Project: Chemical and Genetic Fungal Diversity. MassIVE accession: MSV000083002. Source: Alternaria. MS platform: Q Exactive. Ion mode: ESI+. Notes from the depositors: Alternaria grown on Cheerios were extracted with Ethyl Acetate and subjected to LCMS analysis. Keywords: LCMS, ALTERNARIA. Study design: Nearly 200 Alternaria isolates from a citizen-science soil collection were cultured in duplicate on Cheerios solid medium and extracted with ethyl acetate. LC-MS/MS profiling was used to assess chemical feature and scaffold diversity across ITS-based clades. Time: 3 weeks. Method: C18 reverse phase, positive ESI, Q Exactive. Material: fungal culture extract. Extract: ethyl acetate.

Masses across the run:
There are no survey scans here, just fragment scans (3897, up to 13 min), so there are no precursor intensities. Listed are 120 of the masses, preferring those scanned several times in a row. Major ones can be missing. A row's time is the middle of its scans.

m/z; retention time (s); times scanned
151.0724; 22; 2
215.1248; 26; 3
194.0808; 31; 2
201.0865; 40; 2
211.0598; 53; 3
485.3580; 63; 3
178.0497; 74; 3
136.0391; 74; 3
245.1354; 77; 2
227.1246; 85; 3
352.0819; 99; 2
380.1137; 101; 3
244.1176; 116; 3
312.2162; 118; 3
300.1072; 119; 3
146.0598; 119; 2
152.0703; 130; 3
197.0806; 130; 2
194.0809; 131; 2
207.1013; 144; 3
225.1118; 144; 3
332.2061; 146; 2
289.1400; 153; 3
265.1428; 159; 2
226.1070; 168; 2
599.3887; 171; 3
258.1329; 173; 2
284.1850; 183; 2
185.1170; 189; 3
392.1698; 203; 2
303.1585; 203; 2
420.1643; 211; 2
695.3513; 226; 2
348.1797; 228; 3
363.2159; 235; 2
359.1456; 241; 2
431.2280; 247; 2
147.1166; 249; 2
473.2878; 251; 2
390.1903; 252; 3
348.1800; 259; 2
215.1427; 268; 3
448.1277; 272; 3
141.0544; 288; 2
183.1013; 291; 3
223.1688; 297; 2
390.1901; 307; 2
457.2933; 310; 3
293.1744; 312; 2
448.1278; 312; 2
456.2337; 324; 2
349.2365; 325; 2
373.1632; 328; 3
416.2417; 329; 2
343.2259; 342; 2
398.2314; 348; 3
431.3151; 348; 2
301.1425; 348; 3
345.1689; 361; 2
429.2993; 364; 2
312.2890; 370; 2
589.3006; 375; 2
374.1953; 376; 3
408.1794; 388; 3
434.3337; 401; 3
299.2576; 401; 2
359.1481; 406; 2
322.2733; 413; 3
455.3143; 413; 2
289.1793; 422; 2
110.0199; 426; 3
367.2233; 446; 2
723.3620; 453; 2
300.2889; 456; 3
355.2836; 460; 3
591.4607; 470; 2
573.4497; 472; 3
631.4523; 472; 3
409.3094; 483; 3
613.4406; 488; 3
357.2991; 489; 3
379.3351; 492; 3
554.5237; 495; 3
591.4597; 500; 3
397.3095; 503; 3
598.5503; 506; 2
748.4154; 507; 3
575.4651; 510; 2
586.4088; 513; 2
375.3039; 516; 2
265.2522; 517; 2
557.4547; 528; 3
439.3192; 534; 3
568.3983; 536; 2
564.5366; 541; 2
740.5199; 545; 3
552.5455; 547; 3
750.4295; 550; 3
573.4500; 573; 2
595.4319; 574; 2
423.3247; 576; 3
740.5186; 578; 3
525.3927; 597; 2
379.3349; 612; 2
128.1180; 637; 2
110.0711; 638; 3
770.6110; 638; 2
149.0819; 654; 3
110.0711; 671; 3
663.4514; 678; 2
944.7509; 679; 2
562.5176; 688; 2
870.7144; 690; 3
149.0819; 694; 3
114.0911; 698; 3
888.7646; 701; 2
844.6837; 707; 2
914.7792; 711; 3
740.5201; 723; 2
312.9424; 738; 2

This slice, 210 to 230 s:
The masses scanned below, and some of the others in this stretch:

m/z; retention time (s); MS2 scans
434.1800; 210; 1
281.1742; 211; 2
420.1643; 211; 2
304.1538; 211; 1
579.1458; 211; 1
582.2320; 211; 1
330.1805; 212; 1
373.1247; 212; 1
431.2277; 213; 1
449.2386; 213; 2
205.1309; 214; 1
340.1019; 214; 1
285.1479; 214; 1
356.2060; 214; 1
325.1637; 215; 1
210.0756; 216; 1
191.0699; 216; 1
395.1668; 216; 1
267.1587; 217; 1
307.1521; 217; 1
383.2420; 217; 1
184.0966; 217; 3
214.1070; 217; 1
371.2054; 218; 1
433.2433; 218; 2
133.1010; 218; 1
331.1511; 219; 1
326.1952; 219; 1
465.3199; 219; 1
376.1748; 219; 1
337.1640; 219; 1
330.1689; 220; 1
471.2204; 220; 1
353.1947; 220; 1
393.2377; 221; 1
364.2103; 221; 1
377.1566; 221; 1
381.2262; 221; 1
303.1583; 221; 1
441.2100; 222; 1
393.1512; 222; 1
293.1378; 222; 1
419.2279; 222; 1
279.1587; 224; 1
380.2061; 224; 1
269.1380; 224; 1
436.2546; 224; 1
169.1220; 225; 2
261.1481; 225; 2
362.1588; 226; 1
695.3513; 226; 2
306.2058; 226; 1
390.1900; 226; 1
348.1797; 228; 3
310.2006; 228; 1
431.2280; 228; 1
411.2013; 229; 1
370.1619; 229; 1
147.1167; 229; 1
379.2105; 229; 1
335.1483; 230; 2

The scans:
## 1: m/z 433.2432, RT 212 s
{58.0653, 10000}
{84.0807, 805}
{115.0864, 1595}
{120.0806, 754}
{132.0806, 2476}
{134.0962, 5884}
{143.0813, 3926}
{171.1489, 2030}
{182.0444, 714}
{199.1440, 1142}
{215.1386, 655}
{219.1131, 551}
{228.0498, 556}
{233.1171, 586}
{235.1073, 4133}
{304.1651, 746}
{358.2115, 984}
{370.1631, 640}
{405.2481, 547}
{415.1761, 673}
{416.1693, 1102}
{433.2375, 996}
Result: Best ion formula, uncertain: C22H33N4O5+. Another ion of the same compound would help confirm this.
Peak formulas, by exact mass:
m/z 58.0653 C3H8N+
m/z 84.0807 C5H10N+
m/z 115.0864 C5H11N2O+
m/z 120.0806 C8H10N+
m/z 132.0806 C9H10N+
m/z 134.0962 C9H12N+
m/z 143.0813 C6H11N2O2+
m/z 171.1489 C9H19N2O+
m/z 182.0444 C8H8NO4+
m/z 199.1440 C10H19N2O2+
m/z 215.1386 C10H19N2O3+
m/z 219.1131 C12H15N2O2+
m/z 233.1171 C14H17O3+
m/z 235.1073 C12H15N2O3+ (loss of C10H18N2O2)
m/z 304.1651 C16H22N3O3+ (loss of C6H11NO2)
m/z 358.2115 C20H28N3O3+ (loss of C2H5NO2)
m/z 405.2481 C21H33N4O4+ (loss of CO)

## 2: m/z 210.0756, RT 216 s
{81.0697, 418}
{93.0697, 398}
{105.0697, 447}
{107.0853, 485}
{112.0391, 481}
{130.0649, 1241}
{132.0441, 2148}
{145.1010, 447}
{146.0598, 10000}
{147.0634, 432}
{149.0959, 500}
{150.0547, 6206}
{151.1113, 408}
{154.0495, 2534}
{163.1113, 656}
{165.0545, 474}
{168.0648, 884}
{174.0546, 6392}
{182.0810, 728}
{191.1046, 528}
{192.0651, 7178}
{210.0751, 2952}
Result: Likely formula C10H11NO4 ([M+H]+, ion C10H12NO4+).
Peak formulas, by exact mass:
m/z 81.0697 C6H9+ (loss of C4H3NO4)
m/z 105.0697 C8H9+ (loss of C2H3NO4)
m/z 107.0853 C8H11+ (loss of C2HNO4)
m/z 112.0391 C5H6NO2+ (loss of C5H6O2)
m/z 130.0649 C9H8N+ (loss of CH4O4)
m/z 132.0441 C8H6NO+ (loss of C2H6O3)
m/z 146.0598 C9H8NO+ (loss of CH2O2 + H2O)
m/z 150.0547 C8H8NO2+ (loss of C2H4O2)
m/z 154.0495 C7H8NO3+ (loss of C3H4O)
m/z 165.0545 C9H9O3+ (loss of CH3NO)
m/z 168.0648 C8H10NO3+ (loss of C2H2O)
m/z 174.0546 C10H8NO2+ (loss of 2 H2O)
m/z 182.0810 C9H12NO3+ (loss of CO)
m/z 192.0651 C10H10NO3+ (loss of H2O)
m/z 210.0751 C10H12NO4+ precursor

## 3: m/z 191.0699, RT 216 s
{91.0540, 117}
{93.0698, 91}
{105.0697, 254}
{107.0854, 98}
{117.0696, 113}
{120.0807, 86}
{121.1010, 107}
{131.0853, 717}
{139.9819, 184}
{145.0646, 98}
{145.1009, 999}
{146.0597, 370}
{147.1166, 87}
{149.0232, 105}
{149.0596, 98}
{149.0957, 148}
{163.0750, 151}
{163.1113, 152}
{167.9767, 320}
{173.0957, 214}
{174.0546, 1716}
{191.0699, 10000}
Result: Best ion formula, uncertain: C11H11O3+. A better scan would help confirm this.

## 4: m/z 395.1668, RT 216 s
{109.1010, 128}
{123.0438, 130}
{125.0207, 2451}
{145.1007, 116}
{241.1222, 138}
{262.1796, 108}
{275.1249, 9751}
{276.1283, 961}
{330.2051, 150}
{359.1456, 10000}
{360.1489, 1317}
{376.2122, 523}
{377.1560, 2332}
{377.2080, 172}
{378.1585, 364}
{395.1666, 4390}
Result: Likely formula C18H28O8 ([M+Na]+, ion C18H28NaO8+).
Peak formulas, by exact mass:
m/z 125.0207 C4H6NaO3+
m/z 275.1249 C14H20NaO4+ (loss of C4H8O4)
m/z 377.1560 C18H26NaO7+ (loss of H2O)
m/z 395.1666 C18H28NaO8+ precursor

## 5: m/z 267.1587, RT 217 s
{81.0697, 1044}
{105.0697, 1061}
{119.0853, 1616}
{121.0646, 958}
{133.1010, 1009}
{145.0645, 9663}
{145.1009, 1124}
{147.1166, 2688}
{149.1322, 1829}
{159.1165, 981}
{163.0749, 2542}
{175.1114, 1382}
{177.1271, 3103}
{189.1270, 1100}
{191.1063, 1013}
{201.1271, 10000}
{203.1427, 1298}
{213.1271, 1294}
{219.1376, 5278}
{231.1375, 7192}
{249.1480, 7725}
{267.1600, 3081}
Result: Likely formula C15H22O4 ([M+H]+, ion C15H23O4+).
Peak formulas, by exact mass:
m/z 81.0697 C6H9+ (loss of C9H14O4)
m/z 105.0697 C8H9+ (loss of C7H14O4)
m/z 119.0853 C9H11+ (loss of C6H12O4)
m/z 121.0646 C8H9O+ (loss of C7H14O3)
m/z 145.0645 C10H9O+
m/z 145.1009 C11H13+ (loss of C4H10O4)
m/z 149.1322 C11H17+ (loss of C4H6O4)
m/z 159.1165 C12H15+ (loss of C3H8O4)
m/z 163.0749 C10H11O2+ (loss of C5H12O2)
m/z 175.1114 C12H15O+ (loss of C3H8O3)
m/z 177.1271 C12H17O+ (loss of C3H6O3)
m/z 189.1270 C13H17O+ (loss of C2H6O3)
m/z 191.1063 C12H15O2+ (loss of C3H8O2)
m/z 201.1271 C14H17O+
m/z 203.1427 C14H19O+ (loss of CH2O2 + H2O)
m/z 213.1271 C15H17O+ (loss of 3 H2O)
m/z 219.1376 C14H19O2+ (loss of CH4O2)
m/z 231.1375 C15H19O2+ (loss of 2 H2O)
m/z 249.1480 C15H21O3+ (loss of H2O)
m/z 267.1600 C15H23O4+ precursor

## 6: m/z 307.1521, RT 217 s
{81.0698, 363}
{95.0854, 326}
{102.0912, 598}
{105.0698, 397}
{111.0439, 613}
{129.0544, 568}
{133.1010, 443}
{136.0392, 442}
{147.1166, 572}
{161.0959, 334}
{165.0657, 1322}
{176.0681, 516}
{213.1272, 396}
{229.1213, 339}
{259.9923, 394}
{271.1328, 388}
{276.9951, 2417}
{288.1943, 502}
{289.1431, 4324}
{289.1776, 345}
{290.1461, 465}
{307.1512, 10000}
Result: Low-mass fragments fit 129.0544 C6H9O3+, 111.0439 C6H7O2+, 105.0698 C8H9+, 102.0912 C5H12NO+, 95.0854 C7H11+, 81.0698 C6H9+.

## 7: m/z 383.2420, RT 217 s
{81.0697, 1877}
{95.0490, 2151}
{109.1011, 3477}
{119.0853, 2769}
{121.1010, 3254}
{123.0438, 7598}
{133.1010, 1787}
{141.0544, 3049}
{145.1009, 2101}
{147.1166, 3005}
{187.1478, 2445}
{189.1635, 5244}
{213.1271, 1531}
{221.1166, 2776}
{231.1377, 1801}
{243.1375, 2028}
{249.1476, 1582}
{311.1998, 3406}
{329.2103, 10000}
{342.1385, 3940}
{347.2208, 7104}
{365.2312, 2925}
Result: Composition C21H35O6+; not identified further. Likely class: Prenol lipids.
Peak formulas, by exact mass:
m/z 81.0697 C6H9+
m/z 95.0490 C6H7O+
m/z 109.1011 C8H13+
m/z 119.0853 C9H11+
m/z 123.0438 C7H7O2+
m/z 141.0544 C7H9O3+
m/z 145.1009 C11H13+
m/z 187.1478 C14H19+ (loss of C7H16O6)
m/z 189.1635 C14H21+ (loss of C7H14O6)
m/z 221.1166 C13H17O3+ (loss of C8H18O3)
m/z 249.1476 C15H21O3+ (loss of C6H14O3)
m/z 311.1998 C21H27O2+
m/z 329.2103 C21H29O3+ (loss of 3 H2O)
m/z 347.2208 C21H31O4+ (loss of 2 H2O)
m/z 365.2312 C21H33O5+ (loss of H2O)

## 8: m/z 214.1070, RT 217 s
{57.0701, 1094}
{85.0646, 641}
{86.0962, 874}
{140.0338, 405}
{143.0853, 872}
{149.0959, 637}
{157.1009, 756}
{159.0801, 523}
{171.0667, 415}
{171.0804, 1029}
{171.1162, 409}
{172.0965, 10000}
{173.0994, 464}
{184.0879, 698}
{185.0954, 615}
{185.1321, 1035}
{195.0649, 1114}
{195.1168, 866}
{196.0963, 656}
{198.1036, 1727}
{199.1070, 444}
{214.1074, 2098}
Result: Likely formula C10H15NO4 ([M+H]+, ion C10H16NO4+).
Peak formulas, by exact mass:
m/z 57.0701 C4H9+ (loss of C6H7NO4)
m/z 85.0646 C5H9O+ (loss of C5H7NO3)
m/z 86.0962 C5H12N+ (loss of C5H4O4)
m/z 140.0338 C6H6NO3+ (loss of C4H10O)
m/z 172.0965 C8H14NO3+ (loss of C2H2O)
m/z 196.0963 C10H14NO3+ (loss of H2O)
m/z 214.1074 C10H16NO4+ precursor

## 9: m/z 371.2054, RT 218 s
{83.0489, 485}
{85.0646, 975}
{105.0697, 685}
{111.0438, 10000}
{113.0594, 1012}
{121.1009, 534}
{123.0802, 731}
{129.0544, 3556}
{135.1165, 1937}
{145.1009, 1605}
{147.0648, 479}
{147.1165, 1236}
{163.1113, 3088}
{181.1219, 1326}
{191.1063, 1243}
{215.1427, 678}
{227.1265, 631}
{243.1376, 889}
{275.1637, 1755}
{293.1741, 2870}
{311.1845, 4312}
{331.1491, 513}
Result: Likely formula C19H30O7 ([M+H]+, ion C19H31O7+).
Peak formulas, by exact mass:
m/z 83.0489 C5H7O+
m/z 85.0646 C5H9O+
m/z 105.0697 C8H9+
m/z 111.0438 C6H7O2+
m/z 113.0594 C6H9O2+
m/z 123.0802 C8H11O+
m/z 129.0544 C6H9O3+
m/z 135.1165 C10H15+
m/z 145.1009 C11H13+
m/z 147.0648 C6H11O4+
m/z 163.1113 C11H15O+
m/z 181.1219 C11H17O2+ (loss of C8H14O5)
m/z 191.1063 C12H15O2+ (loss of C7H16O5)
m/z 227.1265 C12H19O4+ (loss of C7H12O3)
m/z 243.1376 C16H19O2+
m/z 275.1637 C17H23O3+
m/z 293.1741 C17H25O4+ (loss of C2H6O3)
m/z 311.1845 C17H27O5+ (loss of C2H4O2)

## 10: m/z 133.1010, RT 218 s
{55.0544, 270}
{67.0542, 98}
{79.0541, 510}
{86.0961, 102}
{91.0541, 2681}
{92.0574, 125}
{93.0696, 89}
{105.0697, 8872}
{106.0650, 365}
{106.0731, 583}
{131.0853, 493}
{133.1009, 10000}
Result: Composition C10H13+; not identified further.
Peak formulas, by exact mass:
m/z 79.0541 C6H7+ (loss of C4H6)
m/z 91.0541 C7H7+ (loss of C3H6)
m/z 105.0697 C8H9+ (loss of C2H4)

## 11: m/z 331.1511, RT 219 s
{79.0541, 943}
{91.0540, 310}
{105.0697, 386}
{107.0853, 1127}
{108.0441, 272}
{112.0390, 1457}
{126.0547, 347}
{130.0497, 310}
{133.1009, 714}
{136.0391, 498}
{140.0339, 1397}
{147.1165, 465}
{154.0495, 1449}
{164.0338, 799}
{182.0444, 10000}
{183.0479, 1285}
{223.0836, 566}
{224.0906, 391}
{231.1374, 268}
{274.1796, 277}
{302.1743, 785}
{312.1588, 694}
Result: Best ion formula, uncertain: C17H24NaO5+. Another ion of the same compound would help confirm this.

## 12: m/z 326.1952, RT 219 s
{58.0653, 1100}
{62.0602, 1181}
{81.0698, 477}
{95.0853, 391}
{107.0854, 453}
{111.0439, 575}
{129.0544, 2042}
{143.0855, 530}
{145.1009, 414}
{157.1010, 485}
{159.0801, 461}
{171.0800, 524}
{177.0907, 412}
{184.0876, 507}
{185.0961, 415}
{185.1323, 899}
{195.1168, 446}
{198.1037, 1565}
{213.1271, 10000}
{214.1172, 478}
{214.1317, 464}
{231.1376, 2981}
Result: Likely formula C17H24O5 ([M+NH4]+, ion C17H28NO5+).
Possible structures for C17H24O5 [M+NH4]+ (probability):
C=C1C(=O)OC2CC(C)C3C(OC(C)=O)CC(O)C3(C)CC12 0.19
Hysterin, C=C1C(=O)OC2C1CCC(CO)C1CCC(OC(C)=O)C12C 0.06
C=C1C(=O)OC2CC(C)C3CCC(OC(C)=O)C3(C)C(O)C12 0.05
CC(=O)OC1(C)CC2OC(=O)C(C)=C2CC2C1CCC2(C)O 0.05
not listed 0.65
Peak formulas, by exact mass:
m/z 81.0698 C6H9+
m/z 107.0854 C8H11+
m/z 111.0439 C6H7O2+
m/z 129.0544 C6H9O3+ (loss of C11H19NO2)
m/z 143.0855 C11H11+
m/z 145.1009 C11H13+ (loss of C6H15NO5)
m/z 157.1010 C12H13+
m/z 159.0801 C11H11O+
m/z 171.0800 C12H11O+
m/z 177.0907 C11H13O2+ (loss of C6H15NO3)
m/z 185.1323 C14H17+
m/z 195.1168 C15H15+
m/z 198.1037 C14H14O+•
m/z 213.1271 C15H17O+
m/z 231.1376 C15H19O2+

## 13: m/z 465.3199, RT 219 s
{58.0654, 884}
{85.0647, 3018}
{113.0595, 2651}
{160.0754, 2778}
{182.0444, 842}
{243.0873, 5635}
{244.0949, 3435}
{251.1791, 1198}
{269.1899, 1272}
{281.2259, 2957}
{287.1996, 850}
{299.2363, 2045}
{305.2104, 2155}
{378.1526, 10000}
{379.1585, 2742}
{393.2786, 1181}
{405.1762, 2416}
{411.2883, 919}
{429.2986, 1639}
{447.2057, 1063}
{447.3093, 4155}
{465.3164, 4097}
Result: Composition C27H45O6+; not identified further. A better scan would help confirm this.

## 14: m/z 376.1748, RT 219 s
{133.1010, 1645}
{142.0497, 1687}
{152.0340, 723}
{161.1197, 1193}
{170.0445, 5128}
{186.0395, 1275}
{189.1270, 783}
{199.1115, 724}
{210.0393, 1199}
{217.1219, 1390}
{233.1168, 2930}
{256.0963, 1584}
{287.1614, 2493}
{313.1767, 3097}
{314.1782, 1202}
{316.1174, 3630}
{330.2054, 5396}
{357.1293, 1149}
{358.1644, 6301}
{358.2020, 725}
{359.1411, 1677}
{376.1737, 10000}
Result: Likely formula C20H25NO6 ([M+H]+, ion C20H26NO6+).
Peak formulas, by exact mass:
m/z 142.0497 C6H8NO3+
m/z 152.0340 C7H6NO3+
m/z 161.1197 C11H15N+•
m/z 170.0445 C7H8NO4+
m/z 186.0395 C7H8NO5+ (loss of C13H18O)
m/z 189.1270 C13H17O+ (loss of C7H9NO5)
m/z 199.1115 C14H15O+ (loss of C6H11NO5)
m/z 210.0393 C9H8NO5+ (loss of C11H18O)
m/z 217.1219 C14H17O2+ (loss of C6H9NO4)
m/z 233.1168 C14H17O3+ (loss of C6H9NO3)
m/z 256.0963 C15H14NO3+ (loss of C5H12O3)
m/z 316.1174 C17H18NO5+ (loss of C3H8O)
m/z 358.1644 C20H24NO5+ (loss of H2O)
m/z 376.1737 C20H26NO6+ precursor

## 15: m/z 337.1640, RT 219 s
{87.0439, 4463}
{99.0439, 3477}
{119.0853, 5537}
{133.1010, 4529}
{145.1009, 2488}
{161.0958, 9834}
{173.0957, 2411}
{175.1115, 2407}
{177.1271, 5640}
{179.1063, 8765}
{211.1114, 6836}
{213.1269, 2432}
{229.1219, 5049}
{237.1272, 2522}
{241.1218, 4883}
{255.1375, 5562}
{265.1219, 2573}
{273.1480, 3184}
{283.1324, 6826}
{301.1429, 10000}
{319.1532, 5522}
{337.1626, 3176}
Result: Likely formula C18H24O6 ([M+H]+, ion C18H25O6+).
Possible structures for C18H24O6 [M+H]+ (probability):
Dihydrotetrodecamycin, CC1OC(=O)C2=C1OC1C(O)C3(O)CCCCC3C(C)(C2=O)C1C 0.25
not listed 0.75
Peak formulas, by exact mass:
m/z 87.0439 C4H7O2+
m/z 99.0439 C5H7O2+
m/z 119.0853 C9H11+
m/z 145.1009 C11H13+ (loss of C7H12O6)
m/z 161.0958 C11H13O+ (loss of C7H12O5)
m/z 173.0957 C12H13O+ (loss of C6H12O5)
m/z 175.1115 C12H15O+ (loss of C6H10O5)
m/z 177.1271 C12H17O+ (loss of C6H8O5)
m/z 179.1063 C11H15O2+ (loss of C7H10O4)
m/z 211.1114 C15H15O+
m/z 213.1269 C15H17O+ (loss of C3H8O5)
m/z 229.1219 C15H17O2+ (loss of C3H8O4)
m/z 237.1272 C17H17O+
m/z 241.1218 C16H17O2+
m/z 255.1375 C17H19O2+
m/z 265.1219 C18H17O2+
m/z 273.1480 C17H21O3+ (loss of CH2O2 + H2O)
m/z 283.1324 C18H19O3+ (loss of 3 H2O)
m/z 301.1429 C18H21O4+ (loss of 2 H2O)
m/z 319.1532 C18H23O5+ (loss of H2O)
m/z 337.1626 C18H25O6+ precursor

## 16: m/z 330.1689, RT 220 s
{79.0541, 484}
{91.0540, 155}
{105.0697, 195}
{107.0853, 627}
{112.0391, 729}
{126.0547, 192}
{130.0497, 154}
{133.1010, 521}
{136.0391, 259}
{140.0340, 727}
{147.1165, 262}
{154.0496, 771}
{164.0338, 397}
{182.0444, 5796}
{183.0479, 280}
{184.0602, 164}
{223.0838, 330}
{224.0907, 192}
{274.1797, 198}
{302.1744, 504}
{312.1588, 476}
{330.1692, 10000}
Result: Composition C19H24NO4+; not identified further.
Peak formulas, by exact mass:
m/z 79.0541 C6H7+
m/z 107.0853 C8H11+
m/z 112.0391 C5H6NO2+
m/z 136.0391 C7H6NO2+ (loss of C12H18O2)
m/z 140.0340 C6H6NO3+ (loss of C13H18O)
m/z 154.0496 C7H8NO3+ (loss of C12H16O)
m/z 164.0338 C8H6NO3+ (loss of C11H18O)
m/z 182.0444 C8H8NO4+ (loss of C11H16)
m/z 302.1744 C18H24NO3+ (loss of CO)
m/z 312.1588 C19H22NO3+ (loss of H2O)
m/z 330.1692 C19H24NO4+ precursor

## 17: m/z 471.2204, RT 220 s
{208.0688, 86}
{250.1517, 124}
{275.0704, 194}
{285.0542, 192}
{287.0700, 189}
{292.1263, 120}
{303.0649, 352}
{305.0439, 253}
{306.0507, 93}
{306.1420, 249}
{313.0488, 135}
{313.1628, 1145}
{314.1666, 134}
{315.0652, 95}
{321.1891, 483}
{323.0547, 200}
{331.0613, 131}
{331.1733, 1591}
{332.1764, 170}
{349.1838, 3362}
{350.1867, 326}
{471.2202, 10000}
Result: Best ion formula, uncertain: C22H32N4NaO6+.
Peak formulas, by exact mass:
m/z 306.1420 C13H21N3NaO4+ (loss of C9H11NO2)
m/z 313.1628 C15H22N4NaO2+ (loss of C7H10O4)
m/z 321.1891 C14H26N4NaO3+ (loss of C8H6O3)
m/z 331.1733 C15H24N4NaO3+ (loss of C7H8O3)
m/z 349.1838 C15H26N4NaO4+ (loss of C7H6O2)
m/z 471.2202 C22H32N4NaO6+ precursor

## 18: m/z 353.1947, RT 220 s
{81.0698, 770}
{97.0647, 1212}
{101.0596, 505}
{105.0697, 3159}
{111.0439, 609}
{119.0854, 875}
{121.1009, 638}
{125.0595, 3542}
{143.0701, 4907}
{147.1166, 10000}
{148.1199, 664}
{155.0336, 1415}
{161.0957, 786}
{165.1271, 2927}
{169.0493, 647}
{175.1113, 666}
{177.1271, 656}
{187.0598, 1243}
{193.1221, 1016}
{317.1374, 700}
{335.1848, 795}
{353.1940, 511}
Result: Best ion formula, uncertain: C19H29O6+.
Peak formulas, by exact mass:
m/z 81.0698 C6H9+
m/z 97.0647 C6H9O+
m/z 101.0596 C5H9O2+
m/z 105.0697 C8H9+
m/z 111.0439 C6H7O2+
m/z 119.0854 C9H11+
m/z 125.0595 C7H9O2+
m/z 143.0701 C7H11O3+
m/z 155.0336 C7H7O4+ (loss of C12H22O2)
m/z 161.0957 C11H13O+ (loss of C8H16O5)
m/z 165.1271 C11H17O+ (loss of C8H12O5)
m/z 169.0493 C8H9O4+ (loss of C11H20O2)
m/z 175.1113 C12H15O+ (loss of C7H14O5)
m/z 177.1271 C12H17O+ (loss of C7H12O5)
m/z 187.0598 C8H11O5+ (loss of C11H18O)
m/z 193.1221 C12H17O2+ (loss of C7H12O4)
m/z 335.1848 C19H27O5+ (loss of H2O)
m/z 353.1940 C19H29O6+ precursor

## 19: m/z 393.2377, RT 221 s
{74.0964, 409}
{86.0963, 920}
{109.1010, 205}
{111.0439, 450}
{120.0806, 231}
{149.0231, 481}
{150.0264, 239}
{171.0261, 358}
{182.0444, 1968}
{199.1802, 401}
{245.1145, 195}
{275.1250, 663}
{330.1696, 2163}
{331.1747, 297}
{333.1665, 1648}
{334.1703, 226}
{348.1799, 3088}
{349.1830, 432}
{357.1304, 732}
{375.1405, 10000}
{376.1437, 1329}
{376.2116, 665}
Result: Precursor loses C2H7N to 348.1799. Low-mass fragments fit 86.0963 C5H12N+.

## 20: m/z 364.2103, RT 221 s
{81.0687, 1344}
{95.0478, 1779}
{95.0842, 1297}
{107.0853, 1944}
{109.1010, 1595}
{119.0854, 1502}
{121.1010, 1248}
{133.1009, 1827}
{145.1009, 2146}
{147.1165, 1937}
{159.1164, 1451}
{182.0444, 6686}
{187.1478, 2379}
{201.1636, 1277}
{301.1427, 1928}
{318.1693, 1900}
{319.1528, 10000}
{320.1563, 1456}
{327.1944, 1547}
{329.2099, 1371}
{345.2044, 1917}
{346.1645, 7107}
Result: Best ion formula, uncertain: C20H30NO5+. A better scan would help confirm this.
Peak formulas, by exact mass:
m/z 81.0687 C6H9+
m/z 107.0853 C8H11+
m/z 109.1010 C8H13+
m/z 119.0854 C9H11+
m/z 145.1009 C11H13+
m/z 159.1164 C12H15+
m/z 182.0444 C8H8NO4+ (loss of C12H22O)
m/z 187.1478 C14H19+ (loss of C6H11NO5)
m/z 201.1636 C15H21+ (loss of C5H9NO5)
m/z 301.1427 C18H21O4+
m/z 318.1693 C18H24NO4+ (loss of C2H6O)
m/z 319.1528 C18H23O5+ (loss of C2H7N)

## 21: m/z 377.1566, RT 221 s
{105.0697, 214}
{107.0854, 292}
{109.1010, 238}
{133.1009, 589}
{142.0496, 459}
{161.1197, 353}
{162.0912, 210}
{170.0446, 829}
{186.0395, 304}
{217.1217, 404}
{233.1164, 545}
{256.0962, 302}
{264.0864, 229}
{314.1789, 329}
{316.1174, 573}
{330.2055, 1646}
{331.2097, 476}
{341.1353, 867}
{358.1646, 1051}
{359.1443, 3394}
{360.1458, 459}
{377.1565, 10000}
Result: Best ion formula, uncertain: C18H26NaO7+.

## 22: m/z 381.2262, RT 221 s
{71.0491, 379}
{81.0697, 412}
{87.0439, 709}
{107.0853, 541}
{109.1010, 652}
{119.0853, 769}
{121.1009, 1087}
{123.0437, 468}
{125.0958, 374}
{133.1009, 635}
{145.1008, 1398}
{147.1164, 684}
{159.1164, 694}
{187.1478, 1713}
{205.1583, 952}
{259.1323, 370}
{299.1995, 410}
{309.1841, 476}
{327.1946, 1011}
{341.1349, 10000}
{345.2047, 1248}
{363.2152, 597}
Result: Likely formula C21H32O6 ([M+H]+, ion C21H33O6+). Some main peaks are unassigned, so the spectrum may be mixed.

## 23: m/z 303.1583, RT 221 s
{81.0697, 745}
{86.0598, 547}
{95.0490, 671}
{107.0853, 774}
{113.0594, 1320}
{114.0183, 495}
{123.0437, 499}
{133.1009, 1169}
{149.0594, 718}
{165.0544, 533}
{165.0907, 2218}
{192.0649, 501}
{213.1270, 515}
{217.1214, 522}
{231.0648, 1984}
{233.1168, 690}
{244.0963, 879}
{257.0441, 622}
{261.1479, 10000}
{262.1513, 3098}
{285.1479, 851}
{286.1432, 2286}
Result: Likely formula C18H22O4 ([M+H]+, ion C18H23O4+).
Possible structures for C18H22O4 [M+H]+ (probability):
Solanapyrone A, COc1cc(C2C(C)C=CC3CCCCC32)oc(=O)c1C=O 0.05
CC12CCCC3C(C1)c1c(cc(O)c(C=O)c1OC3(C)C)O2 0.04
C=C(C)C1CCC2(C)CC1c1c(O)cc(O)c(C(C)=O)c1O2 0.04
CC(=O)c1c(O)cc2c3c1OC(C)(C)C1CCC(C)(CC31)O2 0.04
CC(=O)c1c(O)cc2c3c1OC1(C)CCC(C3C1)C(C)(C)O2 0.03
not listed 0.80
Peak formulas, by exact mass:
m/z 81.0697 C6H9+
m/z 95.0490 C6H7O+
m/z 107.0853 C8H11+ (loss of C10H12O4)
m/z 113.0594 C6H9O2+ (loss of C12H14O2)
m/z 123.0437 C7H7O2+ (loss of C11H16O2)
m/z 149.0594 C9H9O2+ (loss of C9H14O2)
m/z 165.0544 C9H9O3+ (loss of C9H14O)
m/z 165.0907 C10H13O2+ (loss of C8H10O2)
m/z 213.1270 C15H17O+ (loss of C3H6O3)
m/z 217.1214 C14H17O2+ (loss of C4H6O2)
m/z 231.0648 C13H11O4+ (loss of C5H12)
m/z 233.1168 C14H17O3+ (loss of C4H6O)
m/z 261.1479 C16H21O3+ (loss of C2H2O)
m/z 285.1479 C18H21O3+ (loss of H2O)

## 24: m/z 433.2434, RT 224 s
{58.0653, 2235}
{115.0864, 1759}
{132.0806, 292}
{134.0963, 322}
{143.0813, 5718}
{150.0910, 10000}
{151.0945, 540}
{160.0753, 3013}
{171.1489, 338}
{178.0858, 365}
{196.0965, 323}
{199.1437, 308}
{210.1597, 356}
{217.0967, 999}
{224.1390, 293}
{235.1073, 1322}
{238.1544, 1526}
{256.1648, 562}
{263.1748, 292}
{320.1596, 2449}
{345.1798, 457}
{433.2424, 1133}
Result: Likely formula C22H32N4O5 ([M+H]+, ion C22H33N4O5+). Likely class: Carboxylic acids and derivatives.
Possible structures for C22H32N4O5 [M+H]+ (probability):
CC(C)CC1NC(=O)C(C)N(C)C(=O)CNC(=O)C(C(O)c2ccccc2)N(C)C1=O 0.06
CC(C)CC1NC(=O)C(C)N(C)C(=O)CNC(=O)C(Cc2ccc(O)cc2)N(C)C1=O (in silico) 0.04
not listed 0.90
Peak formulas, by exact mass:
m/z 58.0653 C3H8N+
m/z 115.0864 C5H11N2O+
m/z 143.0813 C6H11N2O2+
m/z 150.0910 C9H12NO+
m/z 160.0753 C10H10NO+
m/z 217.0967 C12H13N2O2+
m/z 235.1073 C12H15N2O3+ (loss of C10H18N2O2)
m/z 238.1544 C12H20N3O2+ (loss of C10H13NO3)
m/z 256.1648 C12H22N3O3+ (loss of C10H11NO2)
m/z 320.1596 C16H22N3O4+ (loss of C6H11NO)
m/z 345.1798 C19H25N2O4+ (loss of C3H8N2O)
m/z 433.2424 C22H33N4O5+ precursor

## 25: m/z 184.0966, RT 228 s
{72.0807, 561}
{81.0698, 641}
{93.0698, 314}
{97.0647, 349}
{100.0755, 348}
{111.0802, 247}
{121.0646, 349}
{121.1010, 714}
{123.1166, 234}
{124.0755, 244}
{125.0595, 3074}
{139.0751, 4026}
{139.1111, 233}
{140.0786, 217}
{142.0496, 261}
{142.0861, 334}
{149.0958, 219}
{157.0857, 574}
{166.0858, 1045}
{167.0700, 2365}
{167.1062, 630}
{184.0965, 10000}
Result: Likely formula C9H13NO3 ([M+H]+, ion C9H14NO3+).
Possible structures for C9H13NO3 [M+H]+ (probability):
3-Aipta, CC(=O)C1=C(O)C(C(C)C)NC1=O 0.15
not listed 0.85
Peak formulas, by exact mass:
m/z 72.0807 C4H10N+ (loss of C5H4O3)
m/z 81.0698 C6H9+ (loss of C3H5NO3)
m/z 93.0698 C7H9+ (loss of C2H5NO3)
m/z 97.0647 C6H9O+ (loss of C3H5NO2)
m/z 100.0755 C5H10NO+ (loss of C4H4O2)
m/z 111.0802 C7H11O+ (loss of C2H3NO2)
m/z 121.0646 C8H9O+ (loss of CH5NO2)
m/z 124.0755 C7H10NO+ (loss of C2H4O2)
m/z 125.0595 C7H9O2+ (loss of C2H5NO)
m/z 139.0751 C8H11O2+ (loss of CH3NO)
m/z 142.0496 C6H8NO3+ (loss of C3H6)
m/z 142.0861 C7H12NO2+ (loss of C2H2O)
m/z 157.0857 C8H13O3+ (loss of HCN)
m/z 166.0858 C9H12NO2+ (loss of H2O)
m/z 167.0700 C9H11O3+ (loss of NH3)
m/z 184.0965 C9H14NO3+ precursor

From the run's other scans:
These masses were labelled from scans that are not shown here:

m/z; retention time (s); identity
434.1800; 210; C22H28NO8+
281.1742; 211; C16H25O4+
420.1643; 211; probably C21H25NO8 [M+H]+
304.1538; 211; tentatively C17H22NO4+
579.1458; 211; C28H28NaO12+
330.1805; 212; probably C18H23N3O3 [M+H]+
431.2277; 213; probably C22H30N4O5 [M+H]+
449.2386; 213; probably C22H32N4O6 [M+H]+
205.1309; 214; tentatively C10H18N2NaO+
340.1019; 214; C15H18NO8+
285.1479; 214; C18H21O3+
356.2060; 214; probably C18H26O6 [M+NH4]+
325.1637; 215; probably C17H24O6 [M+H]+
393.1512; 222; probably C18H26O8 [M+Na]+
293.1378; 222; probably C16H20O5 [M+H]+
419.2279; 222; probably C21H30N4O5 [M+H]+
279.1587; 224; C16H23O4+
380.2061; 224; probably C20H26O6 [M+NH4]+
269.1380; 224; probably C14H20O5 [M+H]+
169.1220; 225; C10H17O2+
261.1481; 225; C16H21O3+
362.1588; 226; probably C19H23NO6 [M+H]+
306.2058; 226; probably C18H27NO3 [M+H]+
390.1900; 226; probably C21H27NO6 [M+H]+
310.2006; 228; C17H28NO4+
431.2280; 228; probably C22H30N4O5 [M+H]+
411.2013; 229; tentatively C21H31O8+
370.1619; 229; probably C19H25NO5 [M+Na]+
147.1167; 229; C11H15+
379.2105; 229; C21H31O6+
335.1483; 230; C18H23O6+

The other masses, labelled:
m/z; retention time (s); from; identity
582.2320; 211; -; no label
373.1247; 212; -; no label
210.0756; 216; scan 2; probably C10H11NO4 [M+H]+
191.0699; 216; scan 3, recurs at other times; tentatively C11H11O3+ (perhaps background, or a peak's tail)
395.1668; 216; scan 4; probably C18H28O8 [M+Na]+
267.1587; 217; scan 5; probably C15H22O4 [M+H]+
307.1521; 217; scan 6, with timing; probably [M+H-H2O]+ of the molecule that gives 325.1637 (C17H24O6)
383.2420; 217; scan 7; C21H35O6+
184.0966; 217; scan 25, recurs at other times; probably C9H13NO3 [M+H]+ (perhaps background, or a peak's tail)
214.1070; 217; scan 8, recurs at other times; probably C10H15NO4 [M+H]+ (perhaps background, or a peak's tail)
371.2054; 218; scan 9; probably C19H30O7 [M+H]+
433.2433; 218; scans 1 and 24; probably C22H32N4O5 [M+H]+
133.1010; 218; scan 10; C10H13+
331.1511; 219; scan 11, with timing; probably [M+Na]+ of the molecule that gives 326.1952 (C17H24O5)
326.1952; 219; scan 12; probably C17H24O5 [M+NH4]+
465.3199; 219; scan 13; probably C27H45O6+
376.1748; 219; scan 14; probably C20H25NO6 [M+H]+
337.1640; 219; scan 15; probably C18H24O6 [M+H]+
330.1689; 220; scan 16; C19H24NO4+
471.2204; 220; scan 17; tentatively C22H32N4NaO6+
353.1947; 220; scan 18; tentatively C19H29O6+
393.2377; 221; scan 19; no label
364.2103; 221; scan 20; tentatively C20H30NO5+
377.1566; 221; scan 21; tentatively C18H26NaO7+
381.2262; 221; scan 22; probably C21H32O6 [M+H]+ (the spectrum may be mixed)
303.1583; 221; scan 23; probably C18H22O4 [M+H]+
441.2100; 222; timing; probably [M+Na]+ of the molecule that gives 419.2279 (C21H30N4O5)
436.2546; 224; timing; probably [M+NH4]+ of the molecule that gives 419.2279 (C21H30N4O5)
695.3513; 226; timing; probably [2M+H]+ of the molecule that gives 370.1619 (C19H25NO5)
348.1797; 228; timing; probably [M+H]+ of the molecule that gives 370.1619 (C19H25NO5)

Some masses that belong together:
- At 215 s, 2 masses probably come from one molecule, C17H24O6: 325.1637 [M+H]+ and 307.1521 [M+H-H2O]+.
- At 219 s, 2 masses probably come from one molecule, C17H24O5: 326.1952 [M+NH4]+ and 331.1511 [M+Na]+.
- At 222 s, 3 masses probably come from one molecule, C21H30N4O5: 419.2279 [M+H]+, 441.2100 [M+Na]+ and 436.2546 [M+NH4]+.
- At 229 s, 3 masses probably come from one molecule, C19H25NO5: 370.1619 [M+Na]+, 348.1797 [M+H]+ and 695.3513 [2M+H]+.